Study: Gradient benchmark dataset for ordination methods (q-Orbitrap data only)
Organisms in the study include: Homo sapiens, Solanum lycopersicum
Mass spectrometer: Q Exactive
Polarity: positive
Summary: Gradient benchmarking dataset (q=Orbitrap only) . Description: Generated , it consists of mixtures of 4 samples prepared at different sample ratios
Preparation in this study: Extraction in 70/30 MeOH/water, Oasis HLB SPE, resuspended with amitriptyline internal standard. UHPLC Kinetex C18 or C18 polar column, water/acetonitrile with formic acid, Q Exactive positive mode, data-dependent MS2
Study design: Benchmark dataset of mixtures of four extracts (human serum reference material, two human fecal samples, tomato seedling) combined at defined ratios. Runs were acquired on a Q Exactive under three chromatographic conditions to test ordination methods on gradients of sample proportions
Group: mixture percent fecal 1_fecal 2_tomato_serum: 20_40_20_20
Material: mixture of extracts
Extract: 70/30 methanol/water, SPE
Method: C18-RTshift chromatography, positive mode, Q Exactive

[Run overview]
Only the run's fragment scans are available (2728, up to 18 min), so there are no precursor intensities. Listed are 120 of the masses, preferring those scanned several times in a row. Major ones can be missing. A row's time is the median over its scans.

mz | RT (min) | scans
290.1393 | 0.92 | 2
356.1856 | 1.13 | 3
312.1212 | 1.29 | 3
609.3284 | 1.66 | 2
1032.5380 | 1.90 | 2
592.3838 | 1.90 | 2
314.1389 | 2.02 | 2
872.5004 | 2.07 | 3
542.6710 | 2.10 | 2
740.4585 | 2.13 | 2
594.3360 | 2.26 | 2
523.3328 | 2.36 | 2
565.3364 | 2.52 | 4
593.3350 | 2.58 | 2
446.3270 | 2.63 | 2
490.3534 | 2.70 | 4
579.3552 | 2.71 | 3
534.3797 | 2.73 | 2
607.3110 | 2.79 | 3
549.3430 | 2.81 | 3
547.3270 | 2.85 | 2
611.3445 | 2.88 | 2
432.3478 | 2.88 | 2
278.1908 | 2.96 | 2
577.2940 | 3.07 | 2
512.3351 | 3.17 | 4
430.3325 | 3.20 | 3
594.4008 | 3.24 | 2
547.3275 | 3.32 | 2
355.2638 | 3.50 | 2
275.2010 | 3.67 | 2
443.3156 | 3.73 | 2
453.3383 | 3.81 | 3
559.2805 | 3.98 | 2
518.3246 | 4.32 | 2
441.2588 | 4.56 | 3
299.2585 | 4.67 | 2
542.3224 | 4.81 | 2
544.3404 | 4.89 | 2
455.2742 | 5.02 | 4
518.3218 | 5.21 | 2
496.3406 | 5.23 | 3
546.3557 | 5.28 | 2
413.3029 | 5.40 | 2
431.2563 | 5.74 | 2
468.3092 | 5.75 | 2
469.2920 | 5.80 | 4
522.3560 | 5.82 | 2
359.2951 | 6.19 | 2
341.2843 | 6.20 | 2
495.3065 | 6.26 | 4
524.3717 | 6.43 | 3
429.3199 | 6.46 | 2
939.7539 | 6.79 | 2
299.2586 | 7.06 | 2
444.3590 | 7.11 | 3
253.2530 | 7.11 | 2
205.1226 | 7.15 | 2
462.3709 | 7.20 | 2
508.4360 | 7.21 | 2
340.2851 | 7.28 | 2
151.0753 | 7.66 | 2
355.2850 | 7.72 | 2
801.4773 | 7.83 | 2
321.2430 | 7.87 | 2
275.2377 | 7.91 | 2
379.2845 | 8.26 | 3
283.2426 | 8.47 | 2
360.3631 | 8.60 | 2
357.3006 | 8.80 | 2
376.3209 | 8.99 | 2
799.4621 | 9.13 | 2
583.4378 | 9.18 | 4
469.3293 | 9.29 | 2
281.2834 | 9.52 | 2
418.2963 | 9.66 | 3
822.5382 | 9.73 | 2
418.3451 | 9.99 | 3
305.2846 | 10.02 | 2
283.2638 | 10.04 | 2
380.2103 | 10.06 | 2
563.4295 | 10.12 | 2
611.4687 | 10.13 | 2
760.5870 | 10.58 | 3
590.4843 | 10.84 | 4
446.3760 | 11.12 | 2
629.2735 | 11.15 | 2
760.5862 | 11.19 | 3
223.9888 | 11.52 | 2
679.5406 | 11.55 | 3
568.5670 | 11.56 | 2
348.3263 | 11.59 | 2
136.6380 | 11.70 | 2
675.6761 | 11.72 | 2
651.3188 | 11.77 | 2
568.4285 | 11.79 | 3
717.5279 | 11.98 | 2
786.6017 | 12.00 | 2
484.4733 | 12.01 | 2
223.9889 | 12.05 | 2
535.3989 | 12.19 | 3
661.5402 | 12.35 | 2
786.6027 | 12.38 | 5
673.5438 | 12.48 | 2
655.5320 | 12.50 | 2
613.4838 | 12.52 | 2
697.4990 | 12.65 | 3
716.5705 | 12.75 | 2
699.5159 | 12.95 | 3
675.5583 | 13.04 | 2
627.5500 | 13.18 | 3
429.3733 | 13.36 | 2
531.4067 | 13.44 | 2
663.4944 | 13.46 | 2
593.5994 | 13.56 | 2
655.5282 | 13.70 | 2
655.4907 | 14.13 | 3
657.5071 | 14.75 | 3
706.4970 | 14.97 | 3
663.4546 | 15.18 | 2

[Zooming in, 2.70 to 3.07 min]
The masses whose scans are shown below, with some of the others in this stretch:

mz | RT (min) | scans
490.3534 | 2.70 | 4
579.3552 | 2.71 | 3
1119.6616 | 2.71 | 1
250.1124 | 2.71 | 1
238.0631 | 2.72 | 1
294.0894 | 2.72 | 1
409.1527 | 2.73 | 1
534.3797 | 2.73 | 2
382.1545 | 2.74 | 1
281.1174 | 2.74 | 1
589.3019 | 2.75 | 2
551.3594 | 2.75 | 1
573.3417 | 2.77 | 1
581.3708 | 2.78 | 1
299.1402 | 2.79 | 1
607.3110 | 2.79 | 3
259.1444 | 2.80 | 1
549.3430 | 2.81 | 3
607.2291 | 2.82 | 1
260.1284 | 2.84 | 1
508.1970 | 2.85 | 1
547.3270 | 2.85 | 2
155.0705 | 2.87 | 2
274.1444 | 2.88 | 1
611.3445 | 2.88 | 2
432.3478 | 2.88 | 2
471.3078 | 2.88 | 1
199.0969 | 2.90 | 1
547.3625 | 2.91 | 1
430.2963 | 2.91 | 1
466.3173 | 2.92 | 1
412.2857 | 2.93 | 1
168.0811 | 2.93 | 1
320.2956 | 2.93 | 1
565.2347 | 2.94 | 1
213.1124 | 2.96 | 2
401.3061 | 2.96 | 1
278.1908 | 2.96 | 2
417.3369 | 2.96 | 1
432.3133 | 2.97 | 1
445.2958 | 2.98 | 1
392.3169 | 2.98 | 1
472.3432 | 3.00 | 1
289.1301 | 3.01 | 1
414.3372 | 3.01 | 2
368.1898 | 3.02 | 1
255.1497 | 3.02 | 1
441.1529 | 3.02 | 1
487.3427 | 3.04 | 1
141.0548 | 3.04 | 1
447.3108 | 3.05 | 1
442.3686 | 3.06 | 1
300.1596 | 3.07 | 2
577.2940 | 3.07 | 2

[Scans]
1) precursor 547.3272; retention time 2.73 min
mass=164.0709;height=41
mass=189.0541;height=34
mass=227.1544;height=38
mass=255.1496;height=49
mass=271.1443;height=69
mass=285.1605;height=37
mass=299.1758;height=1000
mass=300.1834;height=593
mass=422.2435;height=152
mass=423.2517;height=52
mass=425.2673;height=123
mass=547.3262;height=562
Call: Likely formula C32H42N4O4 ([M+H]+, ion C32H43N4O4+).
Fragment ions: 164.0709 = C9H10NO2+ | 255.1496 = C16H19N2O+ | 271.1443 = C16H19N2O2+ | 299.1758 = C18H23N2O2+ | 300.1834 = C18H24N2O2+• | 422.2435 = C25H32N3O3+ | 425.2673 = C25H35N3O3+• | 547.3262 = precursor

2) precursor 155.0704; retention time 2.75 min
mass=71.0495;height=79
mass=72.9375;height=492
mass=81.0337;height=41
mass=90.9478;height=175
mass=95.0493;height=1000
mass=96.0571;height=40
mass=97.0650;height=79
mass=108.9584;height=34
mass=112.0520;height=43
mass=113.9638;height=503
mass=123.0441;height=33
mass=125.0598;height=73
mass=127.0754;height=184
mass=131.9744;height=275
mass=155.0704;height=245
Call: Composition C8H11O3+; not identified further. Much of the strong signal is not assigned to this ion.

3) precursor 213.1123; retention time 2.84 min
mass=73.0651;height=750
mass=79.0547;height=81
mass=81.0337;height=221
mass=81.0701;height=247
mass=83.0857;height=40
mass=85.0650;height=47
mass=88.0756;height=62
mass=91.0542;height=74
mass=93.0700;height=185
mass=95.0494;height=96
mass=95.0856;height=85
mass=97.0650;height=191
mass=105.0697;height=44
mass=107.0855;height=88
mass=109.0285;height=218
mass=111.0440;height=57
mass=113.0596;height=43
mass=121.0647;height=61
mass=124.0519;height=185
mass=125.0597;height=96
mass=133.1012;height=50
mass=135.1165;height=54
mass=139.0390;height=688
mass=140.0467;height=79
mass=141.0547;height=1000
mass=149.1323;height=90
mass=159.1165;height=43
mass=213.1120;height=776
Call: Best ion formula, uncertain: C11H17O4+.
Fragment ions: 73.0651 = C4H9O+ | 79.0547 = C6H7+ | 81.0337 = C5H5O+ | 81.0701 = C6H9+ | 83.0857 = C6H11+ | 85.0650 = C5H9O+ | 91.0542 = C7H7+ | 93.0700 = C7H9+ | 95.0494 = C6H7O+ | 95.0856 = C7H11+ | 97.0650 = C6H9O+ | 105.0697 = C8H9+ | 107.0855 = C8H11+ | 109.0285 = C6H5O2+ | 111.0440 = C6H7O2+ | 113.0596 = C6H9O2+ | 121.0647 = C8H9O+ | 124.0519 = C7H8O2+• | 125.0597 = C7H9O2+ | 139.0390 = C7H7O3+ | 141.0547 = C7H9O3+ | 213.1120 = precursor

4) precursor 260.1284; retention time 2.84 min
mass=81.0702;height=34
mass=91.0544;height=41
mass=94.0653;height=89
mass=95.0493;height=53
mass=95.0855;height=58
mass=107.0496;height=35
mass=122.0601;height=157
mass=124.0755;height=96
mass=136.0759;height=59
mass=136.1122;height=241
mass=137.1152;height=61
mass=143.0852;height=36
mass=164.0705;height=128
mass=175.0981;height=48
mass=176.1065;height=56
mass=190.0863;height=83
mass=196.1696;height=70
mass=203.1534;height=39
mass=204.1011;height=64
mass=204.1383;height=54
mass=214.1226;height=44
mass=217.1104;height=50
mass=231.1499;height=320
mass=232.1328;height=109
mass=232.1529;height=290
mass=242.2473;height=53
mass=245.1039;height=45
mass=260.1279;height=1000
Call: Likely formula C15H17NO3 ([M+H]+, ion C15H18NO3+).
Fragment ions: 81.0702 = C6H9+ | 91.0544 = C7H7+ | 94.0653 = C6H8N+ | 95.0493 = C6H7O+ | 95.0855 = C7H11+ | 107.0496 = C7H7O+ | 122.0601 = C7H8NO+ | 124.0755 = C7H10NO+ | 136.0759 = C8H10NO+ | 136.1122 = C9H14N+ | 143.0852 = C11H11+ | 164.0705 = C9H10NO2+ | 176.1065 = C11H14NO+ | 190.0863 = C11H12NO2+ | 204.1383 = C13H18NO+ | 214.1226 = C14H16NO+ | 217.1104 = C13H15NO2+• | 232.1328 = C14H18NO2+ | 260.1279 = precursor

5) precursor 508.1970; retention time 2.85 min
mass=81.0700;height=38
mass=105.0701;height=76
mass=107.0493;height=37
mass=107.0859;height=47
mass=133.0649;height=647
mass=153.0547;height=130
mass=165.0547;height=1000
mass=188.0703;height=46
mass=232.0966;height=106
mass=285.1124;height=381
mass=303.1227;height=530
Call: Tentative formulas, best first: C28H30NO8+, score 0.76; C20H34N3O10S+, score 0.10. If C28H30NO8+: peaks explained: 303.1227 C17H19O5+, 285.1124 C17H17O4+, 232.0966 C13H14NO3+, 188.0703 C11H10NO2+, 165.0547 C9H9O3+, 153.0547 C8H9O3+, 133.0649 C9H9O+, 107.0859 C8H11+, 105.0701 C8H9+.

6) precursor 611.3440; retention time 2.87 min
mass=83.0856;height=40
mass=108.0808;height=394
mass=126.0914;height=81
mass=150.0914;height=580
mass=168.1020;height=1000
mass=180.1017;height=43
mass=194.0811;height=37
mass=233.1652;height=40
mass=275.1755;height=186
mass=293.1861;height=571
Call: Best ion formula, uncertain: C33H47N4O7+. Likely class: Tetrapyrroles and derivatives.
Fragment ions: 83.0856 = C6H11+ | 108.0808 = C7H10N+ | 126.0914 = C7H12NO+ | 150.0914 = C9H12NO+ | 168.1020 = C9H14NO2+ | 180.1017 = C10H14NO2+ | 275.1755 = C16H23N2O2+ | 293.1861 = C16H25N2O3+

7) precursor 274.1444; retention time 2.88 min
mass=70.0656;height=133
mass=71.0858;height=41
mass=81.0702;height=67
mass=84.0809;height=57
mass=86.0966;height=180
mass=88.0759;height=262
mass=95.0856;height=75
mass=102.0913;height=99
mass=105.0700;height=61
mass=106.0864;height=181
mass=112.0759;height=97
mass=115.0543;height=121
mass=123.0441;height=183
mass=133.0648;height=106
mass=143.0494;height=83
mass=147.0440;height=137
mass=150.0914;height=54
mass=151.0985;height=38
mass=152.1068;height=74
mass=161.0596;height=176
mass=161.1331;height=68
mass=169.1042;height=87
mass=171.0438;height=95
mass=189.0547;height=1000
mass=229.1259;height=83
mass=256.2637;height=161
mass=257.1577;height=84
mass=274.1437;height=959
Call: Tentatively O=C(C=CC=Cc1ccc(O)c(O)c1)N1CCCCC1 (C16H19NO3, [M+H]+).
Fragment ions: 70.0656 = C4H8N+ | 71.0858 = C5H11+ | 81.0702 = C6H9+ | 84.0809 = C5H10N+ | 86.0966 = C5H12N+ | 88.0759 = C4H10NO+ | 95.0856 = C7H11+ | 102.0913 = C5H12NO+ | 105.0700 = C8H9+ | 106.0864 = C4H12NO2+ | 112.0759 = C6H10NO+ | 115.0543 = C9H7+ | 123.0441 = C7H7O2+ | 133.0648 = C9H9O+ | 143.0494 = C10H7O+ | 147.0440 = C9H7O2+ | 150.0914 = C9H12NO+ | 152.1068 = C9H14NO+ | 161.0596 = C10H9O2+ | 161.1331 = C12H17+ | 171.0438 = C11H7O2+ | 189.0547 = C11H9O3+ | 274.1437 = precursor
Candidates for C16H19NO3 [M+H]+, with the chance of each: O=C(C=CC=Cc1ccc(O)c(O)c1)N1CCCCC1: 0.65 | none of these: 0.35

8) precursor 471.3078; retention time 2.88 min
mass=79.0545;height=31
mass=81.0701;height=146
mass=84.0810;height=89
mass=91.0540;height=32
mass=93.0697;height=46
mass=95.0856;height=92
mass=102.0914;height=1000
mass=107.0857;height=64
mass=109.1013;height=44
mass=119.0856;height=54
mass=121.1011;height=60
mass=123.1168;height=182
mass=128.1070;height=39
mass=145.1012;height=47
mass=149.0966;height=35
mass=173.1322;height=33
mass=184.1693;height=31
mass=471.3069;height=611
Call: Best ion formula, uncertain: C27H44NaO5+. The call may need more than this one scan. Much of the strong signal is not assigned to this ion.

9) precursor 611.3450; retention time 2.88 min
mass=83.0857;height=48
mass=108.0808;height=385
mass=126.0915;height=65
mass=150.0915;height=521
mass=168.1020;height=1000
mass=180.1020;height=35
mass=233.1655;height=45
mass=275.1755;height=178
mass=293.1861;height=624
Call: Best ion formula, uncertain: C33H47N4O7+. Likely class: Tetrapyrroles and derivatives. This scan alone may not settle the call.
Fragment ions: 83.0857 = C6H11+ | 108.0808 = C7H10N+ | 126.0915 = C7H12NO+ | 150.0915 = C9H12NO+ | 168.1020 = C9H14NO2+ | 233.1655 = C14H21N2O+ | 275.1755 = C16H23N2O2+ | 293.1861 = C16H25N2O3+

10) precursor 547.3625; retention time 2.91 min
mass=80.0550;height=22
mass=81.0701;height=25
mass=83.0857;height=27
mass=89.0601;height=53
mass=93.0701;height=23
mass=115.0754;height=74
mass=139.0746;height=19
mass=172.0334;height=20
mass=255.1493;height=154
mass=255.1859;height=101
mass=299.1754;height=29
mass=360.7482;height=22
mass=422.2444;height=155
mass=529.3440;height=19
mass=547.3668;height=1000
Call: Fragments with one fitting formula: 115.0754 C6H11O2+, 93.0701 C7H9+, 89.0601 C4H9O2+, 83.0857 C6H11+, 81.0701 C6H9+. Commonly read as 89.0601 (polyethylene glycol unit), though other structures fit.

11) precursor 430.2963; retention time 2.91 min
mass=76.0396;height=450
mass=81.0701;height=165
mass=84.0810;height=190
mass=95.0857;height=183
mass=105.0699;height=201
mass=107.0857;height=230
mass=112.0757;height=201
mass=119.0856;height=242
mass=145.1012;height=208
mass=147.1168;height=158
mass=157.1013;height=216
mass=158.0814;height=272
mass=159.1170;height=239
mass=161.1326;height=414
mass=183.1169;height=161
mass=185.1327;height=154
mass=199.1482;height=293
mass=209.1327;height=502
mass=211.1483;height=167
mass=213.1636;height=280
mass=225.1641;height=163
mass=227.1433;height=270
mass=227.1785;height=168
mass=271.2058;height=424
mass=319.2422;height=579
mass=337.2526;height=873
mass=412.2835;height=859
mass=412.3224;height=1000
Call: Composition C26H40NO4+; not identified further. Likely class: Steroids and steroid derivatives.
Fragment ions: 76.0396 = C2H6NO2+ | 81.0701 = C6H9+ | 84.0810 = C5H10N+ | 95.0857 = C7H11+ | 105.0699 = C8H9+ | 107.0857 = C8H11+ | 112.0757 = C6H10NO+ | 119.0856 = C9H11+ | 145.1012 = C11H13+ | 147.1168 = C11H15+ | 157.1013 = C12H13+ | 158.0814 = C7H12NO3+ | 159.1170 = C12H15+ | 161.1326 = C12H17+ | 183.1169 = C14H15+ | 185.1327 = C14H17+ | 199.1482 = C15H19+ | 209.1327 = C16H17+ | 211.1483 = C16H19+ | 213.1636 = C16H21+ | 225.1641 = C17H21+ | 227.1433 = C16H19O+ | 271.2058 = C19H27O+ | 319.2422 = C24H31+ | 337.2526 = C24H33O+ | 412.2835 = C26H38NO3+

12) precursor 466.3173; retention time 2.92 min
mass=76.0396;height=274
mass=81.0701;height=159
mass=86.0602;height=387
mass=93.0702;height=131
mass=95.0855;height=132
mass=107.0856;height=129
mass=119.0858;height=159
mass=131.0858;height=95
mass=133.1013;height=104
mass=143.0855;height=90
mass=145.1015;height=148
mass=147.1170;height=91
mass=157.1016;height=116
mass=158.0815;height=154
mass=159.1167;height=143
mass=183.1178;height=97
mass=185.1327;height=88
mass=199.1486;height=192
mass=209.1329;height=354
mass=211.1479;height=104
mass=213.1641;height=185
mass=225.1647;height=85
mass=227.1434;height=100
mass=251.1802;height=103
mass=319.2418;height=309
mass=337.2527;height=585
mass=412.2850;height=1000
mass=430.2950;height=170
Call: Level 2: glycocholic acid | C26H43NO6 | [M+H]+ | CC(CCC(=O)NCC(=O)O)C1CCC2C3C(O)CC4CC(O)CCC4(C)C3CC(O)C12C. Class: Steroids and steroid derivatives.
Fragment ions: 76.0396 = C2H6NO2+ | 81.0701 = C6H9+ | 93.0702 = C7H9+ | 95.0855 = C7H11+ | 107.0856 = C8H11+ | 119.0858 = C9H11+ | 131.0858 = C10H11+ | 143.0855 = C11H11+ | 145.1015 = C11H13+ | 147.1170 = C11H15+ | 157.1016 = C12H13+ | 158.0815 = C7H12NO3+ (piece *C(C)CCC(=O)NCC(=O)O) | 159.1167 = C12H15+ | 183.1178 = C14H15+ | 185.1327 = C14H17+ | 199.1486 = C15H19+ | 209.1329 = C16H17+ | 211.1479 = C16H19+ | 213.1641 = C16H21+ | 225.1647 = C17H21+ | 227.1434 = C16H19O+ | 319.2418 = C24H31+ | 337.2527 = C24H33O+ | 412.2850 = C26H38NO3+ | 430.2950 = C26H40NO4+

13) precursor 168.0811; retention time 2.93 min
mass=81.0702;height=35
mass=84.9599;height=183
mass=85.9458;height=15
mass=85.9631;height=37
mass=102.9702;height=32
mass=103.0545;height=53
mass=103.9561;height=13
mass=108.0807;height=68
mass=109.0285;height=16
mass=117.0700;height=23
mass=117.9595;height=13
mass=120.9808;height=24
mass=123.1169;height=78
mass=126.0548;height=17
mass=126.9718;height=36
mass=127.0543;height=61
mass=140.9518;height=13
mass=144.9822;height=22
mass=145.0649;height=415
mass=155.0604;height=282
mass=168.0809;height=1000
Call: Fragments with one fitting formula: 127.0543 C10H7+.

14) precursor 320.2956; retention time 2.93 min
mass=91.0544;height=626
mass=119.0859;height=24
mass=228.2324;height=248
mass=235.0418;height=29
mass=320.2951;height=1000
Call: Likely formula C21H38NO ([M]+, ion C21H38NO+). Likely class: Benzene and substituted derivatives.
Fragment ions: 91.0544 = C7H7+ | 228.2324 = C14H30NO+ | 320.2951 = precursor

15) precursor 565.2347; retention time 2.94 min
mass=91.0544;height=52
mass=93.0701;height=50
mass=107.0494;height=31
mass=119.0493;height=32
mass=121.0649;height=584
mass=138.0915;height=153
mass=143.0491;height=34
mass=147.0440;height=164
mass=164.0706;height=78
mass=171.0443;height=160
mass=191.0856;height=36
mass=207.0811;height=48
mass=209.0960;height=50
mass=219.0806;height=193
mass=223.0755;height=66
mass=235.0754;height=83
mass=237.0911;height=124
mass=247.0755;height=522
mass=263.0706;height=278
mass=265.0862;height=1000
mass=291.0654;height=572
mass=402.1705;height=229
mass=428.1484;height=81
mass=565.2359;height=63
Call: Tentatively O=C(C=Cc1ccc2c(c1)C(C(=O)NCCc1ccc(O)cc1)C(c1ccc(O)cc1)O2)NCCc1ccc(O)cc1 or a related isomer (C34H32N2O6, [M+H]+). Likely class: 2-arylbenzofuran flavonoids.
Fragment ions: 91.0544 = C7H7+ | 93.0701 = C7H9+ | 121.0649 = C8H9O+ | 138.0915 = C8H12NO+ | 147.0440 = C9H7O2+ | 164.0706 = C9H10NO2+ | 171.0443 = C11H7O2+ | 207.0811 = C15H11O+ | 209.0960 = C15H13O+ | 219.0806 = C16H11O+ | 223.0755 = C15H11O2+ | 235.0754 = C16H11O2+ | 237.0911 = C16H13O2+ | 247.0755 = C17H11O2+ | 263.0706 = C17H11O3+ | 265.0862 = C17H13O3+ | 291.0654 = C18H11O4+ | 402.1705 = C25H24NO4+ | 428.1484 = C26H22NO5+ | 565.2359 = precursor
Candidates for C34H32N2O6 [M+H]+, with the chance of each: O=C(C=Cc1ccc2c(c1)C(C(=O)NCCc1ccc(O)cc1)C(c1ccc(O)cc1)O2)NCCc1ccc(O)cc1: 0.44 | none of these: 0.56

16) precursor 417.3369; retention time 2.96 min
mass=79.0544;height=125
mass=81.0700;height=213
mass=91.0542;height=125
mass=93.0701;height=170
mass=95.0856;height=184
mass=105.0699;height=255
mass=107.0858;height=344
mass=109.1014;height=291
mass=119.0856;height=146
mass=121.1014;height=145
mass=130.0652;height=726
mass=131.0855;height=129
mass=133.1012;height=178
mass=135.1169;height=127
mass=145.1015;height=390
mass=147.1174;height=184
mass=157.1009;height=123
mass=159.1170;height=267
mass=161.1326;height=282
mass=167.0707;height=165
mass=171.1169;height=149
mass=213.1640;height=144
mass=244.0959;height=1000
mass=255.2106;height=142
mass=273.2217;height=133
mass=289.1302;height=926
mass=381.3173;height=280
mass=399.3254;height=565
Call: Composition C27H45O3+; not identified further. Likely class: Steroids and steroid derivatives.
Fragment ions: 79.0544 = C6H7+ | 81.0700 = C6H9+ | 91.0542 = C7H7+ | 93.0701 = C7H9+ | 95.0856 = C7H11+ | 105.0699 = C8H9+ | 107.0858 = C8H11+ | 109.1014 = C8H13+ | 119.0856 = C9H11+ | 131.0855 = C10H11+ | 145.1015 = C11H13+ | 147.1174 = C11H15+ | 157.1009 = C12H13+ | 159.1170 = C12H15+ | 161.1326 = C12H17+ | 167.0707 = C9H11O3+ | 171.1169 = C13H15+ | 213.1640 = C16H21+ | 255.2106 = C19H27+ | 273.2217 = C19H29O+ | 399.3254 = C27H43O2+

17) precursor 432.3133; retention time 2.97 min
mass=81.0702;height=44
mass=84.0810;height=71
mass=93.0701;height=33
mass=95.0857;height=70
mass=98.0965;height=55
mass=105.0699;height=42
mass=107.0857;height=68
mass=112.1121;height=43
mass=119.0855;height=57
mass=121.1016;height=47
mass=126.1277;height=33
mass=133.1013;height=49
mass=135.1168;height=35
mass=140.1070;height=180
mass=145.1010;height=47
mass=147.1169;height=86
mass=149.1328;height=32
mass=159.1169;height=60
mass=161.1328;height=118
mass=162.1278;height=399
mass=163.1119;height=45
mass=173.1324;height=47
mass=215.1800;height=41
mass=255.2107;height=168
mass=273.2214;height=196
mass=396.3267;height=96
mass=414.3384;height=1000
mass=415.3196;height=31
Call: Fragments with one fitting formula: 162.1278 C11H16N+, 161.1328 C12H17+, 159.1169 C12H15+, 147.1169 C11H15+, 140.1070 C8H14NO+, 119.0855 C9H11+, 107.0857 C8H11+, 98.0965 C6H12N+, 95.0857 C7H11+, 84.0810 C5H10N+.

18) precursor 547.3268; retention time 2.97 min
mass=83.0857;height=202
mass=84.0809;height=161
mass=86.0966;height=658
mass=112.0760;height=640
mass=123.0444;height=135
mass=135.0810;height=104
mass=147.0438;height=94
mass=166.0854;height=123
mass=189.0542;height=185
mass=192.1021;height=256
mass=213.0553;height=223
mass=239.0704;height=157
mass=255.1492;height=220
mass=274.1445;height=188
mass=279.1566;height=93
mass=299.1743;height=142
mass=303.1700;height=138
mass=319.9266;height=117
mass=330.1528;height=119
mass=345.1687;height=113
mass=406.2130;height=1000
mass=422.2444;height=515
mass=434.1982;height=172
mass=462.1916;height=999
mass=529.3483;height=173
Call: Fragments with one fitting formula: 135.0810 C9H11O+, 123.0444 C7H7O2+, 112.0760 C6H10NO+, 86.0966 C5H12N+, 84.0809 C5H10N+, 83.0857 C6H11+. Commonly read as 86.0966 (leucine or isoleucine immonium), 84.0809 (lysine or pipecolate immonium), though other structures fit.

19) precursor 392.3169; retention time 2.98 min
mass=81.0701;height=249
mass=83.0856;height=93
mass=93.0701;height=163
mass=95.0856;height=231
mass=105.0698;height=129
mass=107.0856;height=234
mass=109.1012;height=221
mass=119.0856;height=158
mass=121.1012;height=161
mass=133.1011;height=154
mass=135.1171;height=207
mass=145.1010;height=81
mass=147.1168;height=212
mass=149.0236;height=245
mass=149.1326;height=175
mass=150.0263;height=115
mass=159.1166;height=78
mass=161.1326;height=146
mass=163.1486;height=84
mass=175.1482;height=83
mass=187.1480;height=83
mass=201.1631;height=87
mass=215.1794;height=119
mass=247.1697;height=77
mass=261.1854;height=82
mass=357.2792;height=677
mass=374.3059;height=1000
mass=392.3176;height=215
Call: Tentatively CC(CCC(=O)O)C1CCC2C3C(O)CC4CC(N)CCC4(C)C3CCC12C or a related isomer (C24H41NO3, [M+H]+). Likely class: Steroids and steroid derivatives.
Fragment ions: 81.0701 = C6H9+ | 83.0856 = C6H11+ | 93.0701 = C7H9+ | 95.0856 = C7H11+ | 105.0698 = C8H9+ | 107.0856 = C8H11+ | 109.1012 = C8H13+ | 119.0856 = C9H11+ | 145.1010 = C11H13+ | 147.1168 = C11H15+ | 149.0236 = C8H5O3+ | 149.1326 = C11H17+ | 159.1166 = C12H15+ | 161.1326 = C12H17+ | 163.1486 = C12H19+ | 175.1482 = C13H19+ | 187.1480 = C14H19+ | 201.1631 = C15H21+ | 215.1794 = C16H23+ | 247.1697 = C16H23O2+ | 261.1854 = C17H25O2+ | 357.2792 = C24H37O2+ | 374.3059 = C24H40NO2+ | 392.3176 = precursor
Candidates for C24H41NO3 [M+H]+, with the chance of each: CC(CCC(=O)O)C1CCC2C3C(O)CC4CC(N)CCC4(C)C3CCC12C: 0.07 | CC(CCC(=O)O)C1CCC2C3CCC4CC(N)CCC4(C)C3CC(O)C12C: 0.07 | none of these: 0.86

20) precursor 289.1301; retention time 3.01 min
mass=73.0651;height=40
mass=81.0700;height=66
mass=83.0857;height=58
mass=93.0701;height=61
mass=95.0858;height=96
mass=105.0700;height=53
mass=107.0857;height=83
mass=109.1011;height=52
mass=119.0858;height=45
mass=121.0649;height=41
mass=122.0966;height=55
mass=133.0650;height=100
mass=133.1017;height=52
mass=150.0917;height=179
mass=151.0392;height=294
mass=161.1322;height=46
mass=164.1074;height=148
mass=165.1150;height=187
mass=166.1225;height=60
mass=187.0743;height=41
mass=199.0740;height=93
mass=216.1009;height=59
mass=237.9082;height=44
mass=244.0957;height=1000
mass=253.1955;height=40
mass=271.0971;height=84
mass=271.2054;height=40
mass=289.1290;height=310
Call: Tentative formulas, best first: C14H17N4O3+, score 0.79. The first would be C14H16N4O3 as [M+H]+. If C14H17N4O3+: assigned product ions: 164.1074 C10H14NO+, 161.1322 C12H17+, 151.0392 C8H7O3+, 150.0917 C9H12NO+, 133.0650 C9H9O+, 122.0966 C8H12N+, 121.0649 C8H9O+, 119.0858 C9H11+, 109.1011 C8H13+, 107.0857 C8H11+, 105.0700 C8H9+, 95.0858 C7H11+, 93.0701 C7H9+, 83.0857 C6H11+, 81.0700 C6H9+, 73.0651 C4H9O+.

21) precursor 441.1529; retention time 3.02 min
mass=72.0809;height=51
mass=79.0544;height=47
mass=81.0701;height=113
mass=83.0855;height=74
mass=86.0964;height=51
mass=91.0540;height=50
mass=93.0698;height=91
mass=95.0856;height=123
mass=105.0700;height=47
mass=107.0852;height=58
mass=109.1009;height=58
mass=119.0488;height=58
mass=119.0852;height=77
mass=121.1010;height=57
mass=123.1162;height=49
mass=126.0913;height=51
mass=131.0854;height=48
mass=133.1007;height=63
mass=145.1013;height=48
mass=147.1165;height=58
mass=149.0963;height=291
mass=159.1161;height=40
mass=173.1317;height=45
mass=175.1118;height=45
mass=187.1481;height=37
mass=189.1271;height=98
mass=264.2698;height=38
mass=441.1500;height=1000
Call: Fragments with one fitting formula: 149.0963 C10H13O+, 147.1165 C11H15+, 145.1013 C11H13+, 131.0854 C10H11+, 126.0913 C7H12NO+, 119.0852 C9H11+, 109.1009 C8H13+, 107.0852 C8H11+, 105.0700 C8H9+, 95.0856 C7H11+, 93.0698 C7H9+, 91.0540 C7H7+, 86.0964 C5H12N+, 83.0855 C6H11+, 81.0701 C6H9+, 79.0544 C6H7+, 72.0809 C4H10N+. Commonly read as 91.0540 (benzyl or tropylium), 86.0964 (leucine or isoleucine immonium), though other structures fit.

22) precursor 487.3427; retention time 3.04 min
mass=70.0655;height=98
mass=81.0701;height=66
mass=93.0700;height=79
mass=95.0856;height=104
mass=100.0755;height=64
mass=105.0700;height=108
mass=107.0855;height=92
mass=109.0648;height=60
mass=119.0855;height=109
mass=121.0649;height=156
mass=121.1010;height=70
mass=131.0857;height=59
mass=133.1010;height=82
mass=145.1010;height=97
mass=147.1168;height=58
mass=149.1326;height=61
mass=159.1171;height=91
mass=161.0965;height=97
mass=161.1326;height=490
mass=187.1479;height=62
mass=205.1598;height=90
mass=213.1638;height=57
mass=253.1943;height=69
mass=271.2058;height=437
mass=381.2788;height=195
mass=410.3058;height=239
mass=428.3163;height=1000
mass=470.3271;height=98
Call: Best ion formula, uncertain: C30H47O5+.
Fragment ions: 81.0701 = C6H9+ | 93.0700 = C7H9+ | 95.0856 = C7H11+ | 105.0700 = C8H9+ | 107.0855 = C8H11+ | 109.0648 = C7H9O+ | 119.0855 = C9H11+ | 121.0649 = C8H9O+ | 131.0857 = C10H11+ | 145.1010 = C11H13+ | 147.1168 = C11H15+ | 149.1326 = C11H17+ | 159.1171 = C12H15+ | 161.0965 = C11H13O+ | 161.1326 = C12H17+ | 187.1479 = C14H19+ | 205.1598 = C14H21O+ | 213.1638 = C16H21+ | 271.2058 = C19H27O+ | 381.2788 = C26H37O2+

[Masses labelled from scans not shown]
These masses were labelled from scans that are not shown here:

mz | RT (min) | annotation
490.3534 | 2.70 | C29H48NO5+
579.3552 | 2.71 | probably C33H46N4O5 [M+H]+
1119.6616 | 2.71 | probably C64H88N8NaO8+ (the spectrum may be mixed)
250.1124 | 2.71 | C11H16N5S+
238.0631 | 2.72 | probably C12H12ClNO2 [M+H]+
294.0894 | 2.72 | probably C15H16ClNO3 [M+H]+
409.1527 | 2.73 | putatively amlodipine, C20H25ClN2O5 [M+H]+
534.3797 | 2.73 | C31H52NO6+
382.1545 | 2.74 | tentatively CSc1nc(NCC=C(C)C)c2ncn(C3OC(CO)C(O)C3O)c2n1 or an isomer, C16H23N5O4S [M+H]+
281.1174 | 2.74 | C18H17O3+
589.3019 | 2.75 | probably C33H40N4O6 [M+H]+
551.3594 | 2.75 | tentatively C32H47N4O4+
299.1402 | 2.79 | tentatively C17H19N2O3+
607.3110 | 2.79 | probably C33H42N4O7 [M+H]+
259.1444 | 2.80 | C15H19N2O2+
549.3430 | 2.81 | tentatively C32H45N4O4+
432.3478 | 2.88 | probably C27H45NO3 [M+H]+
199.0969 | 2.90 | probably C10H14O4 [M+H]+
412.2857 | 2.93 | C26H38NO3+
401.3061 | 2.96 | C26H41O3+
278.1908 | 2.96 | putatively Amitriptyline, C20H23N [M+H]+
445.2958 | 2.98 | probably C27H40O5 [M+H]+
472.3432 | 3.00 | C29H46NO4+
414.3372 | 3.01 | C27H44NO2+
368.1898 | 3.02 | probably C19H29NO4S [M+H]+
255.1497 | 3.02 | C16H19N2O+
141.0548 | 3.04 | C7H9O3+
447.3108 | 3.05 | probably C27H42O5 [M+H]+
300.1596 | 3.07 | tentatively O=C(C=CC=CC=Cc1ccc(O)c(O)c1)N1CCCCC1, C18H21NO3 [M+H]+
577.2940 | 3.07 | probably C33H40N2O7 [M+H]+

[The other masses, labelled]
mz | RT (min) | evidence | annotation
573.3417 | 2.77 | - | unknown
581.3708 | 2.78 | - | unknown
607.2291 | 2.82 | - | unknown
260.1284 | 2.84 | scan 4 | probably C15H17NO3 [M+H]+
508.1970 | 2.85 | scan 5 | unknown
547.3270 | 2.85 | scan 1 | probably C32H42N4O4 [M+H]+
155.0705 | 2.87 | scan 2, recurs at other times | probably C8H11O3+ (the spectrum may be mixed) (perhaps background, or a peak's tail)
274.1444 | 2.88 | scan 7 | tentatively O=C(C=CC=Cc1ccc(O)c(O)c1)N1CCCCC1, C16H19NO3 [M+H]+
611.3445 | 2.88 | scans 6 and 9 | tentatively C33H47N4O7+
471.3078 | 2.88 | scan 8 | tentatively C27H44NaO5+ (the spectrum may be mixed)
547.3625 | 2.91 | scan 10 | unknown
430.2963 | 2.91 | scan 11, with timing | probably [M+H-2H2O]+ of the molecule that gives 466.3173 (putatively glycocholic acid)
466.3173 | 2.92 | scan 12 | putatively glycocholic acid, C26H43NO6 [M+H]+
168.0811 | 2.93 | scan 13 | unknown
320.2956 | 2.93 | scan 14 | probably C21H38NO [M]+
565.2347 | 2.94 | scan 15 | tentatively O=C(C=Cc1ccc2c(c1)C(C(=O)NCCc1ccc(O)cc1)C(c1ccc(O)cc1)O2)NCCc1ccc(O)cc1 or an isomer, C34H32N2O6 [M+H]+
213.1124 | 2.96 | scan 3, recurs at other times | tentatively C11H17O4+ (perhaps background, or a peak's tail)
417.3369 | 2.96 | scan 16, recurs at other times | C27H45O3+ (perhaps background, or a peak's tail)
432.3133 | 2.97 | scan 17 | unknown
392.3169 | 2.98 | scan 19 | tentatively CC(CCC(=O)O)C1CCC2C3C(O)CC4CC(N)CCC4(C)C3CCC12C or an isomer, C24H41NO3 [M+H]+
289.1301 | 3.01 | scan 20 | unknown
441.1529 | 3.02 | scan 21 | unknown
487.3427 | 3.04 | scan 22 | tentatively C30H47O5+
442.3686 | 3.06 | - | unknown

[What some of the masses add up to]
- At 2.92 min, 2 masses probably come from one molecule, putatively glycocholic acid (C26H43NO6): 466.3173 [M+H]+ and 430.2963 [M+H-2H2O]+.